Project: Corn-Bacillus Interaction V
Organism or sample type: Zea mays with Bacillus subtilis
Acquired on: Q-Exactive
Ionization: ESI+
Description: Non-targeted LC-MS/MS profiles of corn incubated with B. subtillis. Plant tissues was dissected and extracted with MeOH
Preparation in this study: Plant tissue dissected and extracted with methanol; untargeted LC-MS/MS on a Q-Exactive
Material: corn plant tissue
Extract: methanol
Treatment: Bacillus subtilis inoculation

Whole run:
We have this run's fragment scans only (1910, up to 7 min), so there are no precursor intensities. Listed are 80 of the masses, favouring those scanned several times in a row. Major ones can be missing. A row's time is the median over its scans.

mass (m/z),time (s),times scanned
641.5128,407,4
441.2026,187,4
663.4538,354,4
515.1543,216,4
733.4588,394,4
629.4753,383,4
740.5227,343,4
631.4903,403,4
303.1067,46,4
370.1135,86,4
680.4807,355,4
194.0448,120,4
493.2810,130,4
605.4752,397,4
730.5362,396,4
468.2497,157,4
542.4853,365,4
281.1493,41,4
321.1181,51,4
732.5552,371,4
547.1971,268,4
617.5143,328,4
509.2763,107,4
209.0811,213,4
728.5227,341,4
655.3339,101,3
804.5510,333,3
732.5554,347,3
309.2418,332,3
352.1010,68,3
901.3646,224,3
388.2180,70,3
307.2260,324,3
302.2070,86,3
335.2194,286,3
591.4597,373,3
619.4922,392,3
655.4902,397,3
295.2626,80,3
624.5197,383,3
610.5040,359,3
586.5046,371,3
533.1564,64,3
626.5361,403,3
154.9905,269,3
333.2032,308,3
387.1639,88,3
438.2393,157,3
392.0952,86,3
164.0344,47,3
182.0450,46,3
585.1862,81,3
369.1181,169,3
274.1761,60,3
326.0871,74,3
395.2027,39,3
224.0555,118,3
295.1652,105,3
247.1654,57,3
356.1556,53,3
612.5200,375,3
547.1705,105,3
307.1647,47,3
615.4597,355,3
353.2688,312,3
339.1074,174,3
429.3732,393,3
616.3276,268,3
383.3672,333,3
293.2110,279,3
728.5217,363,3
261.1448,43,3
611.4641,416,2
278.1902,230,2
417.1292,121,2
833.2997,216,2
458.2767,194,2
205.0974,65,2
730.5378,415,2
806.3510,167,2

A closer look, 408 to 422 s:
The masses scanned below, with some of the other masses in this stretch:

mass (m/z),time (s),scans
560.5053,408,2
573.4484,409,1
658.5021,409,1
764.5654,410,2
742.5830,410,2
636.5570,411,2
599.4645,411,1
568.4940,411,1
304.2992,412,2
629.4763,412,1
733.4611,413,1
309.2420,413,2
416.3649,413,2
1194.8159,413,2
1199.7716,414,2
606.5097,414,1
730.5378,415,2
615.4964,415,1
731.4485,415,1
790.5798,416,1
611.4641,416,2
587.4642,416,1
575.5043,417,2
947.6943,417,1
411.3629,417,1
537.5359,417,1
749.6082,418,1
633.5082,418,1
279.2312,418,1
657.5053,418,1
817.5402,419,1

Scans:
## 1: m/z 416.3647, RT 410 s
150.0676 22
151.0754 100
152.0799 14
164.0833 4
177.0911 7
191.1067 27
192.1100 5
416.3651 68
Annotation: Candidate ion formulas, none certain: C24H51NO2P+, score 0.08.

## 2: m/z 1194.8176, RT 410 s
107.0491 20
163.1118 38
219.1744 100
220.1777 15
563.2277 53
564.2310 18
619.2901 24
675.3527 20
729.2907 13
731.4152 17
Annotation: Likely Antioxidant 1010, CC(C)(C)c1cc(CCC(=O)OCC(COC(=O)CCc2cc(C(C)(C)C)c(O)c(C(C)(C)C)c2)(COC(=O)CCc2cc(C(C)(C)C)c(O)c(C(C)(C)C)c2)COC(=O)CCc2cc(C(C)(C)C)c(O)c(C(C)(C)C)c2)cc(C(C)(C)C)c1O (C73H108O12, [M+NH4]+). (p = 0.84).
Candidates for C73H108O12 [M+NH4]+, with the chance of each:
- Antioxidant 1010, CC(C)(C)c1cc(CCC(=O)OCC(COC(=O)CCc2cc(C(C)(C)C)c(O)c(C(C)(C)C)c2)(COC(=O)CCc2cc(C(C)(C)C)c(O)c(C(C)(C)C)c2)COC(=O)CCc2cc(C(C)(C)C)c(O)c(C(C)(C)C)c2)cc(C(C)(C)C)c1O: 0.84
- something else: 0.16
Fragment ions:
- 107.0491 = C7H7O+ hydroxybenzyl
- 163.1118 = C11H15O+
- 219.1744 = C15H23O+ from *Cc1cc(C(C)(C)C)c(O)c(C(C)(C)C)c1
- 675.3527 = C40H51O9+
- 729.2907 = C41H45O12+
- 731.4152 = C44H59O9+

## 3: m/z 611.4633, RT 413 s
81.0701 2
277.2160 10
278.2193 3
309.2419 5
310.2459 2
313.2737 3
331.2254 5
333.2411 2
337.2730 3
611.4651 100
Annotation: Best ion formula, uncertain: C37H64NaO5+. (p = 0.51).
Fragment ions:
- 81.0701 = C6H9+
- 277.2160 = C18H29O2+
- 313.2737 = C19H37O3+
- 611.4651 = C37H64NaO5+ precursor

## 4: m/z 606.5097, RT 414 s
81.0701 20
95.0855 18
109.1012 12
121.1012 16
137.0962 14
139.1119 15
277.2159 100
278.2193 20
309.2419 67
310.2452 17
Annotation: Likely formula C37H64O5 ([M+NH4]+, ion C37H68NO5+). (p = 0.80).
Fragment ions:
- 81.0701 = C6H9+
- 95.0855 = C7H11+
- 109.1012 = C8H13+
- 121.1012 = C9H13+
- 137.0962 = C9H13O+
- 139.1119 = C9H15O+
- 277.2159 = C18H29O2+
- 309.2419 = C19H33O3+

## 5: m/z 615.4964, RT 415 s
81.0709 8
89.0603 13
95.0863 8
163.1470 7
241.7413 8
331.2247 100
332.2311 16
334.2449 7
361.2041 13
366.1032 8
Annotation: By mass alone: 95.0863 C7H11+, 89.0603 C4H9O2+, 81.0709 C6H9+.

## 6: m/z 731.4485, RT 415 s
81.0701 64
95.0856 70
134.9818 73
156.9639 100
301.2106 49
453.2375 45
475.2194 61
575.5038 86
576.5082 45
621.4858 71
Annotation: By mass alone: 95.0856 C7H11+, 81.0701 C6H9+.

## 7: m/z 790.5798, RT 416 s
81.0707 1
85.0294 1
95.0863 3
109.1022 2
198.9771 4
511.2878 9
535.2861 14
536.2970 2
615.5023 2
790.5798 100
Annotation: Tentatively the lipid HexCer 38:3;O3 (C44H81NO9, [M+Na]+). Another ion of the same compound would help confirm this. (p = 0.67).
Fragment ions:
- 81.0707 = C6H9+
- 85.0294 = C4H5O2+
- 95.0863 = C7H11+
- 109.1022 = C8H13+
- 535.2861 = C27H44NaO9+
- 536.2970 = C27H45NaO9+•
- 615.5023 = C39H67O5+
- 790.5798 = C44H81NNaO9+ precursor

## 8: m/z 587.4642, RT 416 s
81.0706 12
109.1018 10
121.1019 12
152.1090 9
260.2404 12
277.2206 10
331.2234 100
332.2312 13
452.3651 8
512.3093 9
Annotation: By mass alone: 121.1019 C9H13+, 109.1018 C8H13+, 81.0706 C6H9+.

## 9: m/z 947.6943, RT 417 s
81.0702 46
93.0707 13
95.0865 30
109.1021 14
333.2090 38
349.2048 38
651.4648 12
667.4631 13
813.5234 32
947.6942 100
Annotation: By mass alone: 109.1021 C8H13+, 95.0865 C7H11+, 93.0707 C7H9+, 81.0702 C6H9+.

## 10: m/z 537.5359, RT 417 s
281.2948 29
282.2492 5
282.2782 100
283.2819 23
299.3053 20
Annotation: Tentatively N-[2-(hexadecanoylamino)ethyl]hexadecanamide, CCCCCCCCCCCCCCCC(=O)NCCNC(=O)CCCCCCCCCCCCCCC or a related isomer (C34H68N2O2, [M+H]+). (p = 0.67). Class: Fatty Acyls.
Fragment ions:
- 281.2948 = C18H37N2+
- 282.2782 = C18H36NO+
- 299.3053 = C18H39N2O+

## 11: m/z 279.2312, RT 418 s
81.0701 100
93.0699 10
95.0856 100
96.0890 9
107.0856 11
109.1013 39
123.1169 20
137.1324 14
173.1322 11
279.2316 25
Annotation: Likely the lipid FA 18:3 (C18H30O2, [M+H]+). (p = 0.83).
Fragment ions:
- 81.0701 = C6H9+ (loss of C12H22O2)
- 93.0699 = C7H9+ (loss of C11H22O2)
- 95.0856 = C7H11+ (loss of C11H20O2)
- 107.0856 = C8H11+ (loss of C10H20O2)
- 109.1013 = C8H13+ (loss of C10H18O2)
- 123.1169 = C9H15+ (loss of C9H16O2)
- 137.1324 = C10H17+ (loss of C8H14O2)
- 279.2316 = C18H31O2+ precursor

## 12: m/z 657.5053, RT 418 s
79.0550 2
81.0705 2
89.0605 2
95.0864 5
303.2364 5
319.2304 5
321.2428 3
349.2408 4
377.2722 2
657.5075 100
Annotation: Best ion formula, uncertain: C39H70NaO6+. A better scan would help confirm this.

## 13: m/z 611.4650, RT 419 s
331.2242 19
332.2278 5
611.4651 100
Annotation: Appears at about the same time as scan 4, and together they fit one molecule, C37H64O5, as [M+NH4]+ there and [M+Na]+ here. That would make the ion C37H64NaO5+.
Fragment ions:
- 331.2242 = C19H32NaO3+
- 611.4651 = C37H64NaO5+ precursor

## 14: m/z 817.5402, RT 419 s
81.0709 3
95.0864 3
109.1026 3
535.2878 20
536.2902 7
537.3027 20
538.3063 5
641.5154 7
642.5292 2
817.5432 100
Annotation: By mass alone: 95.0864 C7H11+, 81.0709 C6H9+.

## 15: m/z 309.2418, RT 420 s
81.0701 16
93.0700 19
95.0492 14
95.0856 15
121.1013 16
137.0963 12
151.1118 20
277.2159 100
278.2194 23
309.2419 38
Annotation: Likely the lipid FA 18:3;O methyl ester (C19H32O3, [M+H]+). (p = 0.72).
Fragment ions:
- 81.0701 = C6H9+
- 93.0700 = C7H9+
- 95.0492 = C6H7O+
- 95.0856 = C7H11+
- 121.1013 = C9H13+ (loss of C10H20O3)
- 137.0963 = C9H13O+ (loss of C10H20O2)
- 151.1118 = C10H15O+ (loss of C9H18O2)
- 277.2159 = C18H29O2+ (loss of CH4O)
- 309.2419 = C19H33O3+ precursor

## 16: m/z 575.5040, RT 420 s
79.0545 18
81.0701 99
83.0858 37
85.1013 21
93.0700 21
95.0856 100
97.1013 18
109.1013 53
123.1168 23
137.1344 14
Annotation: Candidate ion formulas, none certain: C37H67O4+, score 0.74. Under C37H67O4+: fragment formulas: 123.1168 C9H15+, 109.1013 C8H13+, 97.1013 C7H13+, 95.0856 C7H11+, 93.0700 C7H9+, 85.1013 C6H13+, 83.0858 C6H11+, 81.0701 C6H9+, 79.0545 C6H7+.

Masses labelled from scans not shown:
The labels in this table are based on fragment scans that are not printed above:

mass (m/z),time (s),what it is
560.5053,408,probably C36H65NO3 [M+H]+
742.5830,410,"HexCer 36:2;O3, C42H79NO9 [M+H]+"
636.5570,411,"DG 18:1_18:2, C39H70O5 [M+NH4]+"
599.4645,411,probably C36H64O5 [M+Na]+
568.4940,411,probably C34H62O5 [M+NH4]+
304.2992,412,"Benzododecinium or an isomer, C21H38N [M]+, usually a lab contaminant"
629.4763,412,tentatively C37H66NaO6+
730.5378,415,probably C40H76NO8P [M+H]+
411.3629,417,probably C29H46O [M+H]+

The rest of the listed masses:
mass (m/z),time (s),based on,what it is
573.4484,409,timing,probably [M+Na]+ of the molecule that gives 568.4940 (C34H62O5)
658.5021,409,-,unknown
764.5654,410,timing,probably [M+Na]+ of the molecule that gives 742.5830 (HexCer 36:2;O3)
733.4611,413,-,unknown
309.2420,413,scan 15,"likely FA 18:3;O methyl ester, C19H32O3 [M+H]+"
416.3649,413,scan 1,unknown
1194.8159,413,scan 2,"likely Antioxidant 1010, C73H108O12 [M+NH4]+, usually a lab contaminant"
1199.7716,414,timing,"probably [M+Na]+ of the molecule that gives 1194.8159 (likely Antioxidant 1010), usually a lab contaminant"
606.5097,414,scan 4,probably C37H64O5 [M+NH4]+
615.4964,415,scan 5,unknown
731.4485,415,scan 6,unknown
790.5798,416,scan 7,"tentatively HexCer 38:3;O3, C44H81NO9 [M+Na]+"
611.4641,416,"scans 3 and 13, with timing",probably [M+Na]+ of the molecule that gives 606.5097 (C37H64O5)
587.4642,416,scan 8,unknown
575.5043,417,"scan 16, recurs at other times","unknown (perhaps background, or a peak's tail)"
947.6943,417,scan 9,unknown
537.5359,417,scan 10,"tentatively N-[2-(hexadecanoylamino)ethyl]hexadecanamide or an isomer, C34H68N2O2 [M+H]+, usually a lab contaminant"
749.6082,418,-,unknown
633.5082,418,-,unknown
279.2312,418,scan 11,"likely FA 18:3, C18H30O2 [M+H]+"
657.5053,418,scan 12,tentatively C39H70NaO6+
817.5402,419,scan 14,unknown

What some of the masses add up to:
- At 410 s, 2 masses probably come from one molecule, HexCer 36:2;O3 (C42H79NO9): 742.5830 [M+H]+ and 764.5654 [M+Na]+.
- At 411 s, 2 masses probably come from one molecule, C34H62O5: 568.4940 [M+NH4]+ and 573.4484 [M+Na]+.
- At 413 s, 2 masses probably come from one molecule, likely Antioxidant 1010 (C73H108O12), usually a lab contaminant: 1194.8159 [M+NH4]+ and 1199.7716 [M+Na]+.
- At 414 s, 2 masses probably come from one molecule, C37H64O5: 606.5097 [M+NH4]+ and 611.4641 [M+Na]+.